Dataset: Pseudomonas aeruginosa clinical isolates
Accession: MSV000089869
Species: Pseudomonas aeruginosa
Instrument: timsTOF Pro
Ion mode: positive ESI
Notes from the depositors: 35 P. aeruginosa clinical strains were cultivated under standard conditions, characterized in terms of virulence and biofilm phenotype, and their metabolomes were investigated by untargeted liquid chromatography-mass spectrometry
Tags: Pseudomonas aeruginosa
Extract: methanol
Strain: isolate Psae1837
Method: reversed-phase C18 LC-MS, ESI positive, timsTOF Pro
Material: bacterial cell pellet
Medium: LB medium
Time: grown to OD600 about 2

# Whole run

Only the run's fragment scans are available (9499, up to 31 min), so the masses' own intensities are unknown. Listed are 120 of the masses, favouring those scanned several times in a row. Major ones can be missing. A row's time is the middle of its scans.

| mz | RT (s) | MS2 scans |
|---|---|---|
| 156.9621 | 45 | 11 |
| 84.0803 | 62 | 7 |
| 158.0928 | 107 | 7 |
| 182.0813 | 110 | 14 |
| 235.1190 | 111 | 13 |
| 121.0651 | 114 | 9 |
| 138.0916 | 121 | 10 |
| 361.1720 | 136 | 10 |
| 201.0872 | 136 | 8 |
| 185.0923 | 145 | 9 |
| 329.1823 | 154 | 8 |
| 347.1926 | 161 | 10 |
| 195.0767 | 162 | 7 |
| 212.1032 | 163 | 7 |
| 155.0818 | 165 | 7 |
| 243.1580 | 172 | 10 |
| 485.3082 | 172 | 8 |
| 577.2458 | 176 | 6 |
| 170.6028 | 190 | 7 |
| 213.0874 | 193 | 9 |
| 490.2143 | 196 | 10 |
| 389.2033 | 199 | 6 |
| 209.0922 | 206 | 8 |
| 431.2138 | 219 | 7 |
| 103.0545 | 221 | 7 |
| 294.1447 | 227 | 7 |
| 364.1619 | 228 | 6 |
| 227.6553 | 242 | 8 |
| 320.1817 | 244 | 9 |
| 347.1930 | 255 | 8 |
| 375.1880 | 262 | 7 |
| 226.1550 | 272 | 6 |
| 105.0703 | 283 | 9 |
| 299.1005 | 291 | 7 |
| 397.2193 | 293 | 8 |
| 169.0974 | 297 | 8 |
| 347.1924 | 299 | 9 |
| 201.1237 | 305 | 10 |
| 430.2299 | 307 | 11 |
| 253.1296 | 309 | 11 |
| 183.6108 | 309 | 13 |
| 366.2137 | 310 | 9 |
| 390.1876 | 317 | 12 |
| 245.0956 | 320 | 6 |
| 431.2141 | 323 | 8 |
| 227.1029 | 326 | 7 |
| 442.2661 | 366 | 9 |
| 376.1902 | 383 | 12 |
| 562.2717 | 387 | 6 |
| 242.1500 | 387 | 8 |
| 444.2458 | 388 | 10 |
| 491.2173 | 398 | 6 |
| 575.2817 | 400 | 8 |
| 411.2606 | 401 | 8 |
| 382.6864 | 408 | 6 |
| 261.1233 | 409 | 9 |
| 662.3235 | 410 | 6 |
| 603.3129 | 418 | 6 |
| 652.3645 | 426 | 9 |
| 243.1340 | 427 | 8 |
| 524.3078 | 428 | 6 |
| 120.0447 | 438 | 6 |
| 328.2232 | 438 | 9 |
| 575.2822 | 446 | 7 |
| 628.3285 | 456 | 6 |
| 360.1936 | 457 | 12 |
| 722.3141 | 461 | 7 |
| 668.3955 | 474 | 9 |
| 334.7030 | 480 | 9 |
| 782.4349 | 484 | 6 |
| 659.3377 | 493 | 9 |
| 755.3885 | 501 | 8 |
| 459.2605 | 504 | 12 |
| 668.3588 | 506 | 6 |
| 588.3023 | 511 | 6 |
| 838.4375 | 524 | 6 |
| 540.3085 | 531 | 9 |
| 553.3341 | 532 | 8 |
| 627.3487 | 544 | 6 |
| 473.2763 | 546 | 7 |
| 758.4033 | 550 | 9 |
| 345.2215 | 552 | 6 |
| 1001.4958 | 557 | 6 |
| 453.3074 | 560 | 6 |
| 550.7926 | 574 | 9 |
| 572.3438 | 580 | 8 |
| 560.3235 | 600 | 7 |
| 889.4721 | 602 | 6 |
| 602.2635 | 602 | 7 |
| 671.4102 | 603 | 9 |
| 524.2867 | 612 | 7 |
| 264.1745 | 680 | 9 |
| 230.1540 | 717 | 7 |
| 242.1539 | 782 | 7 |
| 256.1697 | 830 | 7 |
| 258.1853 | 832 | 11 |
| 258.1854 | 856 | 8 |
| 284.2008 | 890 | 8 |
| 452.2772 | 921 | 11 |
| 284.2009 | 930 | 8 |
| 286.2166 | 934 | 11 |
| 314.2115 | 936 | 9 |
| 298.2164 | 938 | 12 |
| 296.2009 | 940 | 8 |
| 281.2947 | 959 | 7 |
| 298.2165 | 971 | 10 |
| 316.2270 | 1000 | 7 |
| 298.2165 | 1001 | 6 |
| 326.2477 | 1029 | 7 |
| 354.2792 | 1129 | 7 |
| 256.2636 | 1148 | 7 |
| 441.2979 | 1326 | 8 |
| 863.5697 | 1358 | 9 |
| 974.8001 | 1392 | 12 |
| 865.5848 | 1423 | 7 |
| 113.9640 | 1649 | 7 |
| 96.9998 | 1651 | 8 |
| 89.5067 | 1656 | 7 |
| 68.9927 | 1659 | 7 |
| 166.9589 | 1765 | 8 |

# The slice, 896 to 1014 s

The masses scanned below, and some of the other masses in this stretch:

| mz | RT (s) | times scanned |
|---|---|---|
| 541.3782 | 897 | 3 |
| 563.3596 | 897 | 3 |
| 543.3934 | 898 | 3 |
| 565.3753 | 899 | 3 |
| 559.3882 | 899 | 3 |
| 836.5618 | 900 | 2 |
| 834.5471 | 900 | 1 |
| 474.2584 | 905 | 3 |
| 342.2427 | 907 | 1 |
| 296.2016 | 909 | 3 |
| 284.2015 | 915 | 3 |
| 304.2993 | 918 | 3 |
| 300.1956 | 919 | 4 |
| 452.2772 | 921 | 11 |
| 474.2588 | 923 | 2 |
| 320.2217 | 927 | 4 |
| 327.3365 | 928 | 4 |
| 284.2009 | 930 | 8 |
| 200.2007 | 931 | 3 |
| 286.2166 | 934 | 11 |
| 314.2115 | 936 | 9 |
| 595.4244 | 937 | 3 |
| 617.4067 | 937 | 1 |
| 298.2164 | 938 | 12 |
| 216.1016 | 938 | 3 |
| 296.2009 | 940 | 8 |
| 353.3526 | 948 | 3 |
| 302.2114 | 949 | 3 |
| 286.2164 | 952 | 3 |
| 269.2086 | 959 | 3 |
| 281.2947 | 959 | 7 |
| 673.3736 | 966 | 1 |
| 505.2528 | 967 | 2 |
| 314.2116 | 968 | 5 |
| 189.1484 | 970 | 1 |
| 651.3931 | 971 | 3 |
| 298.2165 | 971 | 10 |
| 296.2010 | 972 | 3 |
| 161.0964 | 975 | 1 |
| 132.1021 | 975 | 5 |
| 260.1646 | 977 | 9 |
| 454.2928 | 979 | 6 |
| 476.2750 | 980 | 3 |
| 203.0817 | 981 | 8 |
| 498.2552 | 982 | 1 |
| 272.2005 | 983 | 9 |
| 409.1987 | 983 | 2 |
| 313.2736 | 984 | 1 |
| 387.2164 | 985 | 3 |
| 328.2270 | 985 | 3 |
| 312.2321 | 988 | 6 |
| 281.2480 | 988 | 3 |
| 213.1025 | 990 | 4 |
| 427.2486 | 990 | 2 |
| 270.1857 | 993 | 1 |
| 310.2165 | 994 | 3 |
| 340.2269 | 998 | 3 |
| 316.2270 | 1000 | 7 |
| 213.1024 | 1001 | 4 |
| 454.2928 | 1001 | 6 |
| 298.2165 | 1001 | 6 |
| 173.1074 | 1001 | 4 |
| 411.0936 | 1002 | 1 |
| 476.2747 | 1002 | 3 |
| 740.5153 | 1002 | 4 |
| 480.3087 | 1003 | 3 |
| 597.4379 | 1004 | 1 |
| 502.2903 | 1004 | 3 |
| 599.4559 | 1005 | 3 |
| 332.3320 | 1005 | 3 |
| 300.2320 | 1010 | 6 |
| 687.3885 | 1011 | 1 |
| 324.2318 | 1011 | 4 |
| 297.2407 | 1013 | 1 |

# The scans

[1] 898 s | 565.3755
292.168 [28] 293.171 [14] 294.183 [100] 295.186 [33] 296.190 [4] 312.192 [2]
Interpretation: Composition C36H50N2NaO2+; not identified further. Confidence 0.98.
Peaks:
- m/z 294.183 C18H25NNaO+
- m/z 292.168 C18H23NNaO+

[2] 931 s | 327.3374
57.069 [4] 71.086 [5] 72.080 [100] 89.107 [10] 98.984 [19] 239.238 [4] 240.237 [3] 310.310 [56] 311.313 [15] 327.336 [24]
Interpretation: [M+H]+ of C20H42N2O. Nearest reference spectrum palmitoylputrescine, CCCCCCCCCCCCCCCC(=O)NCCCCN; the fit is partial, so an isomer is as likely. The spectrum does not place double bonds or branches. (Fatty Acyls).
Peaks:
- m/z 327.336 precursor
- m/z 310.310 C20H40NO+
- m/z 239.238 C16H31O+
- m/z 89.107 C4H13N2+
- m/z 72.080 C4H10N+
- m/z 71.086 C5H11+
- m/z 57.069 C4H9+

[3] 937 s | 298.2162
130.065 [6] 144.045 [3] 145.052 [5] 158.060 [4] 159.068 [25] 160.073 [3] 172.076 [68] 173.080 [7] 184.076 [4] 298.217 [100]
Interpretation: [M+H]+ of C20H27NO; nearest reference CCCCCCCCC=CCc1cc(=O)c2ccccc2[nH]1, or a close isomer. Branching and double-bond position are not determined by this spectrum.
Peaks:
- m/z 298.217 precursor
- m/z 184.076 C12H10NO+
- m/z 172.076 C11H10NO+
- m/z 159.068 C10H9NO+•
- m/z 158.060 C10H8NO+
- m/z 130.065 C9H8N+

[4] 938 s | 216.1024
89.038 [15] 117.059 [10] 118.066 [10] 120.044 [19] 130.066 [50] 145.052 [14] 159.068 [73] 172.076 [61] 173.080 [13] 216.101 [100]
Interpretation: Likely formula C13H13NO2 ([M+H]+, ion C13H14NO2+). Confidence 0.93. Likely class: Quinolines and derivatives.
Peaks:
- m/z 216.101 precursor
- m/z 172.076 C11H10NO+
- m/z 159.068 C10H9NO+•
- m/z 145.052 C9H7NO+•
- m/z 120.044 C7H6NO+
- m/z 118.066 C8H8N+
- m/z 89.038 C7H5+
Candidates for C13H13NO2 [M+H]+, with the chance of each:
- CC(=O)CCc1cc(=O)c2ccccc2[nH]1 (in silico): 14%
- O=CCCCc1cc(=O)c2ccccc2[nH]1 (in silico): 3%
- other: 83%

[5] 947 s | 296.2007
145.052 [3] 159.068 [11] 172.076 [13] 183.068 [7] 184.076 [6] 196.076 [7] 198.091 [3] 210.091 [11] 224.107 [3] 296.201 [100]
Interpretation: Formula only (level 4): ion C20H26NO+; adduct uncertain.
Peaks:
- m/z 296.201 precursor
- m/z 224.107 C15H14NO+
- m/z 210.091 C14H12NO+
- m/z 198.091 C13H12NO+
- m/z 196.076 C13H10NO+
- m/z 184.076 C12H10NO+
- m/z 183.068 C12H9NO+•
- m/z 172.076 C11H10NO+
- m/z 159.068 C10H9NO+•
- m/z 145.052 C9H7NO+•

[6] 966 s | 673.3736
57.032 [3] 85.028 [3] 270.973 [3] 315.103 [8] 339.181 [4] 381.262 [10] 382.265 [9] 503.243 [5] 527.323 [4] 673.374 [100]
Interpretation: [M+Na]+ of C32H58O13; a weak lead is Rha-Rha-C10-C10, CCCCCCCC(CC(=O)O)OC(=O)CC(CCCCCCC)OC1OC(C)C(O)C(O)C1OC1OC(C)C(O)C(O)C1O or something close to it. A better scan would help confirm this. Confidence 0.52.
Peaks:
- m/z 673.374 precursor
- m/z 527.323 C28H47O9+
- m/z 381.262 C20H38NaO5+
- m/z 339.181 C18H27O6+
- m/z 315.103 C21H15O3+
- m/z 85.028 C4H5O2+

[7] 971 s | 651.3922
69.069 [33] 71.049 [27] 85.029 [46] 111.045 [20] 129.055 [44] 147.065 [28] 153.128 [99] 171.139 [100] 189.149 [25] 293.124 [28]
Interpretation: Appears at about the same time as scan 6, and together they fit one molecule, C32H58O13, as [M+Na]+ there and [M+H]+ here. That would make the ion C32H59O13+.
Peaks:
- m/z 293.124 C12H21O8+
- m/z 189.149 C10H21O3+
- m/z 171.139 C10H19O2+
- m/z 153.128 C10H17O+
- m/z 147.065 C6H11O4+
- m/z 129.055 C6H9O3+
- m/z 111.045 C6H7O2+
- m/z 85.029 C4H5O2+
- m/z 71.049 C4H7O+
- m/z 69.069 C5H9+
Candidates for C32H58O13 [M+H]+, with the chance of each:
- Rha-Rha-C10-C10, CCCCCCCC(CC(=O)O)OC(=O)CC(CCCCCCC)OC1OC(C)C(O)C(O)C1OC1OC(C)C(O)C(O)C1O: 19%
- CCCCCCCC(CC(=O)O)OC(=O)CC(CCCCCCC)OC1OC(C)C(O)C(OC2OC(C)C(O)C(O)C2O)C1O: 5%
- other: 76%

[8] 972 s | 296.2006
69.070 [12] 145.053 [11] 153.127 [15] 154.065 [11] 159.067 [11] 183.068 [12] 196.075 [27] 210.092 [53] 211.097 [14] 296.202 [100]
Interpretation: Composition C20H26NO+; not identified further. Confidence 0.98.
Peaks:
- m/z 296.202 precursor
- m/z 210.092 C14H12NO+
- m/z 196.075 C13H10NO+
- m/z 183.068 C12H9NO+•
- m/z 154.065 C11H8N+
- m/z 153.127 C10H17O+
- m/z 145.053 C9H7NO+•
- m/z 69.070 C5H9+

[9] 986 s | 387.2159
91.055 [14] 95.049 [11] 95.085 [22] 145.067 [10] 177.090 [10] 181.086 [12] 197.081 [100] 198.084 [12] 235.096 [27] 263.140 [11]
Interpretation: Composition C23H31O5+; not identified further. Confidence 0.94.
Peaks:
- m/z 235.096 C13H15O4+
- m/z 197.081 C10H13O4+
- m/z 181.086 C10H13O3+
- m/z 95.085 C7H11+
- m/z 95.049 C6H7O+
- m/z 91.055 C7H7+

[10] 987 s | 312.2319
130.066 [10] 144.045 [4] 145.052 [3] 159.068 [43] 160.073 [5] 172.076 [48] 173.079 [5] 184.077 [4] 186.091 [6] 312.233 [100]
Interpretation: Likely formula C21H29NO ([M+H]+, ion C21H30NO+). Confidence 0.94. Likely class: Quinolines and derivatives.
Peaks:
- m/z 312.233 precursor
- m/z 186.091 C12H12NO+
- m/z 184.077 C12H10NO+
- m/z 172.076 C11H10NO+
- m/z 159.068 C10H9NO+•
- m/z 144.045 C9H6NO+
- m/z 130.066 C9H8N+
Candidates for C21H29NO [M+H]+, with the chance of each:
- 2-(3'-(2'-hexylcyclopropyl)propyl)-4-hydroxyquinoline, CCCCCCC1CC1CCCc1cc(=O)c2ccccc2[nH]1: 8%
- CCCCCCCCCC=CCc1cc(=O)c2ccccc2[nH]1 (in silico): 7%
- other: 85%

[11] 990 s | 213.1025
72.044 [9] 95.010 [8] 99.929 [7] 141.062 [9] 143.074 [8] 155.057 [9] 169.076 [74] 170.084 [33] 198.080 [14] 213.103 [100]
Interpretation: Likely formula C13H12N2O ([M+H]+, ion C13H13N2O+). A better scan would help confirm this. Confidence 0.86.
Peaks:
- m/z 213.103 precursor
- m/z 198.080 C12H10N2O+•
- m/z 170.084 C11H10N2+•
- m/z 169.076 C11H9N2+
- m/z 72.044 C3H6NO+
Candidates for C13H12N2O [M+H]+, with the chance of each:
- Harmine, COc1ccc2c(c1)[nH]c1c(C)nccc12: 35%
- 6-Methoxyharman, COc1ccc2[nH]c3c(C)nccc3c2c1: 14%
- other: 51%

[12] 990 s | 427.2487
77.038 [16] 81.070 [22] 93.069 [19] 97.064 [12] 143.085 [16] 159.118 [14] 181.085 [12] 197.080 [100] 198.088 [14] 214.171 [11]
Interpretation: Best ion formula, uncertain: C26H35O5+.

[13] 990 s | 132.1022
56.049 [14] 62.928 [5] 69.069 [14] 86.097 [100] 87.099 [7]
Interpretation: [M+H]+ of C6H13NO2; a weak lead is Isoleucine, CCC(C)C(N)C(=O)O or something close to it. Confidence 0.56. Likely class: Carboxylic acids and derivatives.
Peaks:
- m/z 86.097 C5H12N+
- m/z 69.069 C5H9+
- m/z 56.049 C3H6N+

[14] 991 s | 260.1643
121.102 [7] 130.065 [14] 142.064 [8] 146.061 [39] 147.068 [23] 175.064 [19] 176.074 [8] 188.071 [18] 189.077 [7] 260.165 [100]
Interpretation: Tentatively 2-heptyl-3-hydroxy-4(1H)-Quinolone, CCCCCCCc1nc2ccccc2c(O)c1O (C16H21NO2, [M+H]+). Confidence 0.68. Likely class: Quinolines and derivatives.
Peaks:
- m/z 260.165 precursor
- m/z 188.071 C11H10NO2+
- m/z 175.064 C10H9NO2+•
- m/z 147.068 C9H9NO+•
- m/z 146.061 C9H8NO+
- m/z 130.065 C9H8N+
- m/z 121.102 C9H13+
Candidates for C16H21NO2 [M+H]+, with the chance of each:
- 2-heptyl-3-hydroxy-4(1H)-Quinolone, CCCCCCCc1nc2ccccc2c(O)c1O: 68%
- other: 32%

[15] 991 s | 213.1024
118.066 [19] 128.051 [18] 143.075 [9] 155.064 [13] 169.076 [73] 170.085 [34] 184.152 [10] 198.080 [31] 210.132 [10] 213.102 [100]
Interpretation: Composition C13H13N2O+; not identified further. A better scan would help confirm this.

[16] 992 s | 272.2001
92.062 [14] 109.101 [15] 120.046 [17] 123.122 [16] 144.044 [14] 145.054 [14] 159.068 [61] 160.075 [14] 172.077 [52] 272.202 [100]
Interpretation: [M+H]+ of C18H25NO; a weak lead is 2-Nonylquinolin-4(1h)-One, CCCCCCCCCc1cc(=O)c2ccccc2[nH]1 or something close to it. Confidence 0.53. Likely class: Quinolines and derivatives.
Peaks:
- m/z 272.202 precursor
- m/z 172.077 C11H10NO+
- m/z 159.068 C10H9NO+•
- m/z 144.044 C9H6NO+
- m/z 120.046 C7H6NO+
- m/z 109.101 C8H13+
- m/z 92.062 C7H8+•
Candidates for C18H25NO [M+H]+, with the chance of each:
- 2-Nonylquinolin-4(1h)-One, CCCCCCCCCc1cc(=O)c2ccccc2[nH]1: 41%
- 3-methyl-2-octyl-1H-quinolin-4-one, CCCCCCCCc1[nH]c2ccccc2c(=O)c1C: 4%
- other: 55%

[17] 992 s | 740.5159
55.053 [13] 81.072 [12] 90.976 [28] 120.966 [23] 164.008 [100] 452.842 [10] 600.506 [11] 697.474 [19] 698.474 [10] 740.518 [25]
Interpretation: Tentatively the lipid PE 34:1 (C39H76NO8P, [M+Na]+). A better scan would help confirm this. Confidence 0.64.
Peaks:
- m/z 740.518 precursor
- m/z 698.474 C36H70NNaO8P+
- m/z 164.008 C2H8NNaO4P+
- m/z 55.053 C4H7+

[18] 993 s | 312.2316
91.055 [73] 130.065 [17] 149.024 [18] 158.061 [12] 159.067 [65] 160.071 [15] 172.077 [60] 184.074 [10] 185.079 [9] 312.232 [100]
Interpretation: Likely formula C21H29NO ([M+H]+, ion C21H30NO+). A better scan would help confirm this. Confidence 0.82.
Peaks:
- m/z 312.232 precursor
- m/z 172.077 C11H10NO+
- m/z 159.067 C10H9NO+•
- m/z 158.061 C10H8NO+
- m/z 130.065 C9H8N+
- m/z 91.055 C7H7+

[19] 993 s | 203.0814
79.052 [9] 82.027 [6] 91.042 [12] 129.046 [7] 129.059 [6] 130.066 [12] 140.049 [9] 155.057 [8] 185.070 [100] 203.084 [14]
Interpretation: Likely Vasicinone, O=c1c2ccccc2nc2n1CCC2O (C11H10N2O2, [M+H]+). Confidence 0.81. Likely class: Diazanaphthalenes. A better scan would help confirm this.
Peaks:
- m/z 203.084 precursor
- m/z 185.070 C11H9N2O+
- m/z 140.049 C10H6N+
- m/z 130.066 C9H8N+
- m/z 129.046 C8H5N2+
- m/z 91.042 C6H5N+•
Candidates for C11H10N2O2 [M+H]+, with the chance of each:
- Vasicinone, O=c1c2ccccc2nc2n1CCC2O: 81%
- other: 19%

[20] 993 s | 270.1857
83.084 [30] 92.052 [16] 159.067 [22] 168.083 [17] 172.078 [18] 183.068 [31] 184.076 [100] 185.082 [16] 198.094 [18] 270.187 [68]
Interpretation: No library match. Tentative formulas, best first: C18H24NO+ 0.66. If right, neutral C18H23NO, [M+H]+.

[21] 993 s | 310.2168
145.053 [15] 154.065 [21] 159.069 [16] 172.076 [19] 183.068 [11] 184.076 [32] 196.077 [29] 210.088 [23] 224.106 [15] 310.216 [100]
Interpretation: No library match. Formula: undetermined.

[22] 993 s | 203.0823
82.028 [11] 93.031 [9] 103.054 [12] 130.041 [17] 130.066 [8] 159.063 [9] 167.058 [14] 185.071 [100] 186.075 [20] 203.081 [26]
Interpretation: Likely Vasicinone, O=c1c2ccccc2nc2n1CCC2O (C11H10N2O2, [M+H]+). Confidence 0.81. Likely class: Diazanaphthalenes. A better scan would help confirm this.
Peaks:
- m/z 203.081 precursor
- m/z 185.071 C11H9N2O+
- m/z 130.066 C9H8N+
- m/z 130.041 C9H6O+•
- m/z 103.054 C8H7+
- m/z 82.028 C4H4NO+
Candidates for C11H10N2O2 [M+H]+, with the chance of each:
- Vasicinone, O=c1c2ccccc2nc2n1CCC2O: 81%
- other: 19%

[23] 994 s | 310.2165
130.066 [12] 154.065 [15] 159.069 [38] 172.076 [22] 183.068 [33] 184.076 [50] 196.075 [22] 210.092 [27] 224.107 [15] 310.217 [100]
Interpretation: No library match. Formula: undetermined. Low-mass fragments fit 130.066 C9H8N+. Often a marker: 130.066 (indole methylene); isomers are possible.

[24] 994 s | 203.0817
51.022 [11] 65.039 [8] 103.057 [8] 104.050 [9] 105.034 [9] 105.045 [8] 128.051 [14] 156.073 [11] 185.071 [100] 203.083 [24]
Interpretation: [M+H]+ of C11H10N2O2; probably Vasicinone, O=c1c2ccccc2nc2n1CCC2O or a near isomer. Confidence 0.82.
Peaks:
- m/z 203.083 precursor
- m/z 185.071 C11H9N2O+
- m/z 105.045 C6H5N2+
- m/z 105.034 C7H5O+
- m/z 104.050 C7H6N+
- m/z 65.039 C5H5+
Candidates for C11H10N2O2 [M+H]+, with the chance of each:
- Vasicinone, O=c1c2ccccc2nc2n1CCC2O: 41%
- other: 59%

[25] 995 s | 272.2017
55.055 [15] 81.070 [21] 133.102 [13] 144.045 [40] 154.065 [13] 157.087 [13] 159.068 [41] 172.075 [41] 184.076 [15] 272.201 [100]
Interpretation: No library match. Formula: undetermined. Low-mass fragments fit 81.070 C6H9+.

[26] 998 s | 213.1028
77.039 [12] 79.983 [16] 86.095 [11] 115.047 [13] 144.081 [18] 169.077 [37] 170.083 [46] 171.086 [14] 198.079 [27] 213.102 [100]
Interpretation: Likely formula C13H12N2O ([M+H]+, ion C13H13N2O+).

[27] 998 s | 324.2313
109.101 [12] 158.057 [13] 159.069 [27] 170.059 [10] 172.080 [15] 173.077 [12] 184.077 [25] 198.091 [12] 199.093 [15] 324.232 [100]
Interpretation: Best ion formula, uncertain: C22H30NO+. A better scan would help confirm this.

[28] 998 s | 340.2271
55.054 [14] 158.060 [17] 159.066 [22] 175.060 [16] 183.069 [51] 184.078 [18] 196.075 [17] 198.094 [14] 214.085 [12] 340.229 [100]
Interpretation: Best ion formula, uncertain: C22H30NO2+. Confidence 0.84.
Peaks:
- m/z 340.229 precursor
- m/z 196.075 C13H10NO+
- m/z 183.069 C12H9NO+•
- m/z 158.060 C10H8NO+
- m/z 55.054 C4H7+
Candidates for C22H29NO2 [M+H]+, with the chance of each:
- CC1(C)C(C(=O)c2cn(CC3CCOCC3)c3ccccc23)C1(C)C: 19%
- other: 81%

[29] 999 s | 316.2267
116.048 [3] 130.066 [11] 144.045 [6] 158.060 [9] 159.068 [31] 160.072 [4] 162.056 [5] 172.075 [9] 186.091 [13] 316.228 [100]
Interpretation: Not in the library, but it fragments like 2-Nonylquinolin-4(1h)-One (CCCCCCCCCc1cc(=O)c2ccccc2[nH]1) offset by +44.0262 = +C2H4O. 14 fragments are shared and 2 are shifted. Formula C20H29NO2, [M+H]+. The scaffold is a hypothesis.
Peaks:
- m/z 316.228 precursor
- m/z 186.091 C12H12NO+
- m/z 162.056 C9H8NO2+
- m/z 159.068 C10H9NO+•
- m/z 158.060 C10H8NO+
- m/z 144.045 C9H6NO+
- m/z 130.066 C9H8N+

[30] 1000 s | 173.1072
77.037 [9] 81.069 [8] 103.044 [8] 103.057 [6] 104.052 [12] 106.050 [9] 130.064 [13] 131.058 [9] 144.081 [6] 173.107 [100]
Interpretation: Best ion formula, uncertain: C11H13N2+.

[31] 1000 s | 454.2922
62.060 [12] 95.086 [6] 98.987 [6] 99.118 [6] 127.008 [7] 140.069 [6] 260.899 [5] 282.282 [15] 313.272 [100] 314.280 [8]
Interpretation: Composition C21H45NO7P+; not identified further.

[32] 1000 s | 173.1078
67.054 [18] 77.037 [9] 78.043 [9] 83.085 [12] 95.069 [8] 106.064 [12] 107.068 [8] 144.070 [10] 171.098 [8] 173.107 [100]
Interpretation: Composition C11H13N2+; not identified further. A better scan would help confirm this.

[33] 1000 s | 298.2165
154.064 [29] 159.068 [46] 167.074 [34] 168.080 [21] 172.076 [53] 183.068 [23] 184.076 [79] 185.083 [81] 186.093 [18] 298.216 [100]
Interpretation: Appears at about the same time as scan 29, and the two masses fit one molecule, C20H29NO2, as [M+H]+ there and [M+H-H2O]+ here. Going by this scan only: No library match. Tentative formulas, best first: C20H28NO+ 0.76. If right, neutral C20H27NO, [M+H]+. Assuming C20H28NO+: fragments: 184.076 C12H10NO+, 172.076 C11H10NO+, 168.080 C12H10N+.

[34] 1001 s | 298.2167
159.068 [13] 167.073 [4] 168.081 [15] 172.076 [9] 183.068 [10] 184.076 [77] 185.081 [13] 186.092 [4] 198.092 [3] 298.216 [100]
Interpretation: Elutes with scan 29, and together they fit one molecule, C20H29NO2, as [M+H]+ there and [M+H-H2O]+ here. Without that clue: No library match. Tentative formulas, best first: C20H28NO+ 0.85. If right, neutral C20H27NO, [M+H]+. Assuming C20H28NO+: peaks explained: 198.092 C13H12NO+, 186.092 C12H12NO+, 184.076 C12H10NO+, 172.076 C11H10NO+, 168.081 C12H10N+.

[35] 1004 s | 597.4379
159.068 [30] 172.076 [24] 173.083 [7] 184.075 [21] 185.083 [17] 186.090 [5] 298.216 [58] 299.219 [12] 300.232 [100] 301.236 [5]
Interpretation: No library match. Tentative formulas, best first: C35H57N4O4+ 0.10.

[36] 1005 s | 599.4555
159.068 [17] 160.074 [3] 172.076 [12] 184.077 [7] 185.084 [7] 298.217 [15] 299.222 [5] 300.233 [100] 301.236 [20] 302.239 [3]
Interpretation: Composition C40H59N2O2+; not identified further. Confidence 0.95. Likely class: Quinolines and derivatives.
Peaks:
- m/z 300.233 C20H30NO+
- m/z 298.217 C20H28NO+
- m/z 184.077 C12H10NO+
- m/z 172.076 C11H10NO+
- m/z 159.068 C10H9NO+•

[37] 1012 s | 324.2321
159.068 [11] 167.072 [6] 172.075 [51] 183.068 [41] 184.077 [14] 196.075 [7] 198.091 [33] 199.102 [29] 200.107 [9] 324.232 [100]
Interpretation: Composition C22H30NO+; not identified further. Confidence 0.95. Likely class: Quinolines and derivatives.
Peaks:
- m/z 324.232 precursor
- m/z 198.091 C13H12NO+
- m/z 196.075 C13H10NO+
- m/z 184.077 C12H10NO+
- m/z 183.068 C12H9NO+•
- m/z 172.075 C11H10NO+
- m/z 159.068 C10H9NO+•

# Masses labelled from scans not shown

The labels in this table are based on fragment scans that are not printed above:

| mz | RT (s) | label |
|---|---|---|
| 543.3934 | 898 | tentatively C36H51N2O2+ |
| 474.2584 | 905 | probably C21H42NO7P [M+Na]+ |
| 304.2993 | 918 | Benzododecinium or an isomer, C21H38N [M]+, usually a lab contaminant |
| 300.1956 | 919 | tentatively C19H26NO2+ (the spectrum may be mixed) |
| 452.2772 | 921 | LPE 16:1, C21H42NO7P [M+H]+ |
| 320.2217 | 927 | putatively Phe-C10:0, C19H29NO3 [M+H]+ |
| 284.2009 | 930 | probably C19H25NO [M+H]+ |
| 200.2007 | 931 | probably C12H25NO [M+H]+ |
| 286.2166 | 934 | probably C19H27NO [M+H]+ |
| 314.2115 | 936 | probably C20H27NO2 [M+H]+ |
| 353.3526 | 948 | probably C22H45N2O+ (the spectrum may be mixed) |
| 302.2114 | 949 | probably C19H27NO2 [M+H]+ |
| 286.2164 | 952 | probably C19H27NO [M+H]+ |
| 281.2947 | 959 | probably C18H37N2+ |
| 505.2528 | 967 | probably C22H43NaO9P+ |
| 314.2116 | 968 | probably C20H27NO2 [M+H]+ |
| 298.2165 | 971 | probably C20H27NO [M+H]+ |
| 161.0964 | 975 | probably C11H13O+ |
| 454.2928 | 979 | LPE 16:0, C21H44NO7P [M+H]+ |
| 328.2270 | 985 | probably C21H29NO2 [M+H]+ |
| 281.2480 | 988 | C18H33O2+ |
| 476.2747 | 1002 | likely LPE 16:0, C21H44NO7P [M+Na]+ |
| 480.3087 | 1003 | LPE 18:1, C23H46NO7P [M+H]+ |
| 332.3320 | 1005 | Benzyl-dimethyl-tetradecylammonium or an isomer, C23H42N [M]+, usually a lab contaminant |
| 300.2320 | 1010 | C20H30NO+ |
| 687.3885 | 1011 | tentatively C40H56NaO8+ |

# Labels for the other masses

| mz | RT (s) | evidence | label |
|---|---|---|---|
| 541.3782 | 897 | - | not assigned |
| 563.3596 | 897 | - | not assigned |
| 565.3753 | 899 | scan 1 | C36H50N2NaO2+ |
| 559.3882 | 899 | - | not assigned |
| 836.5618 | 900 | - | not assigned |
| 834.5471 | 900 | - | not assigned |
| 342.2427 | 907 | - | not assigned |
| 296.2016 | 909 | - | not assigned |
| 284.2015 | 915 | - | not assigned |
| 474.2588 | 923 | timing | probably [M+Na]+ of the molecule that gives 452.2772 (LPE 16:1) |
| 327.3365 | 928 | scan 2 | tentatively palmitoylputrescine or an isomer, C20H42N2O [M+H]+ |
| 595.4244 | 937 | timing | probably [2M+H]+ of the molecule that gives 298.2164 (tentatively CCCCCCCCC=CCc1cc(=O)c2ccccc2[nH]1 or an isomer) |
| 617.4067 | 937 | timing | probably [2M+Na]+ of the molecule that gives 298.2164 (tentatively CCCCCCCCC=CCc1cc(=O)c2ccccc2[nH]1 or an isomer) |
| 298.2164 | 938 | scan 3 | tentatively CCCCCCCCC=CCc1cc(=O)c2ccccc2[nH]1 or an isomer, C20H27NO [M+H]+ |
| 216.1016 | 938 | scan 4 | probably C13H13NO2 [M+H]+ |
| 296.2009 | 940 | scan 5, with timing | probably [M+H-H2O]+ of the molecule that gives 314.2115 (C20H27NO2) |
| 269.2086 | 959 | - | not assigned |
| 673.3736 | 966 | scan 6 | tentatively Rha-Rha-C10-C10 or an isomer, C32H58O13 [M+Na]+ |
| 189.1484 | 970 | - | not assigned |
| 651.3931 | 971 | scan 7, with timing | probably [M+H]+ of the molecule that gives 673.3736 (tentatively Rha-Rha-C10-C10 or an isomer) |
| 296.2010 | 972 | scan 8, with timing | probably [M+H-H2O]+ of the molecule that gives 314.2116 (C20H27NO2) |
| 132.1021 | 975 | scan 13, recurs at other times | tentatively Isoleucine or an isomer, C6H13NO2 [M+H]+ (perhaps background, or a peak's tail) |
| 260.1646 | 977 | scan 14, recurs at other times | tentatively 2-heptyl-3-hydroxy-4(1H)-Quinolone, C16H21NO2 [M+H]+ (perhaps background, or a peak's tail) |
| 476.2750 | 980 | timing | probably [M+Na]+ of the molecule that gives 454.2928 (LPE 16:0) |
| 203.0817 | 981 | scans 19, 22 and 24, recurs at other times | likely Vasicinone, C11H10N2O2 [M+H]+ (perhaps background, or a peak's tail) |
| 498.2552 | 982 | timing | probably [M+2Na-H]+ of the molecule that gives 454.2928 (LPE 16:0) |
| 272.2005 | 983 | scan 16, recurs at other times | tentatively 2-Nonylquinolin-4(1h)-One or an isomer, C18H25NO [M+H]+ (perhaps background, or a peak's tail) |
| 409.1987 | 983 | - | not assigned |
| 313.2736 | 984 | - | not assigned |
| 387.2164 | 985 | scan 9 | C23H31O5+ |
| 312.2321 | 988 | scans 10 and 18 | probably C21H29NO [M+H]+ |
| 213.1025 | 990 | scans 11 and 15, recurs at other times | probably C13H12N2O [M+H]+ (perhaps background, or a peak's tail) |
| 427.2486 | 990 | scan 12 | tentatively C26H35O5+ |
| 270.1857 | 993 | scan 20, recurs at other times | not assigned (perhaps background, or a peak's tail) |
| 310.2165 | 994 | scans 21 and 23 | not assigned |
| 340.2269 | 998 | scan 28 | tentatively C22H30NO2+ |
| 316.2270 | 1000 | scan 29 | probably C20H29NO2 [M+H]+ |
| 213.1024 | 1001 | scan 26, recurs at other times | probably C13H12N2O [M+H]+ (perhaps background, or a peak's tail) |
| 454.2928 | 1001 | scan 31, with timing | probably [M+H]+ of the molecule that gives 476.2747 (likely LPE 16:0) |
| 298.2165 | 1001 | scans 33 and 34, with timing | probably [M+H-H2O]+ of the molecule that gives 316.2270 (C20H29NO2) |
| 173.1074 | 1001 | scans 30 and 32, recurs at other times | tentatively C11H13N2+ (perhaps background, or a peak's tail) |
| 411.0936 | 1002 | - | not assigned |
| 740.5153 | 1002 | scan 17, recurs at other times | tentatively PE 34:1, C39H76NO8P [M+Na]+ (perhaps background, or a peak's tail) |
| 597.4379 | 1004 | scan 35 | not assigned |
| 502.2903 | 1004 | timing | probably [M+Na]+ of the molecule that gives 480.3087 (LPE 18:1) |
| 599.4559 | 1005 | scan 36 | C40H59N2O2+ |
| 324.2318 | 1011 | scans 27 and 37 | tentatively C22H30NO+ |
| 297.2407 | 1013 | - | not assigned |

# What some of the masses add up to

- At 921 s, 2 masses probably come from one molecule, LPE 16:1 (C21H42NO7P): 452.2772 [M+H]+ and 474.2588 [M+Na]+.
- At 936 s, 2 masses probably come from one molecule, C20H27NO2: 314.2115 [M+H]+ and 296.2009 [M+H-H2O]+.
- At 938 s, 3 masses probably come from one molecule, tentatively CCCCCCCCC=CCc1cc(=O)c2ccccc2[nH]1 or an isomer (C20H27NO): 298.2164 [M+H]+, 595.4244 [2M+H]+ and 617.4067 [2M+Na]+.
- At 966 s, 2 masses probably come from one molecule, tentatively Rha-Rha-C10-C10 or an isomer (C32H58O13): 673.3736 [M+Na]+ and 651.3931 [M+H]+.
- At 968 s, 2 masses probably come from one molecule, C20H27NO2: 314.2116 [M+H]+ and 296.2010 [M+H-H2O]+.
- At 979 s, 3 masses probably come from one molecule, LPE 16:0 (C21H44NO7P): 454.2928 [M+H]+, 476.2750 [M+Na]+ and 498.2552 [M+2Na-H]+.
- At 1000 s, 2 masses probably come from one molecule, C20H29NO2: 316.2270 [M+H]+ and 298.2165 [M+H-H2O]+.
- At 1002 s, 2 masses probably come from one molecule, likely LPE 16:0 (C21H44NO7P): 476.2747 [M+Na]+ and 454.2928 [M+H]+.
- At 1003 s, 2 masses probably come from one molecule, LPE 18:1 (C23H46NO7P): 480.3087 [M+H]+ and 502.2903 [M+Na]+.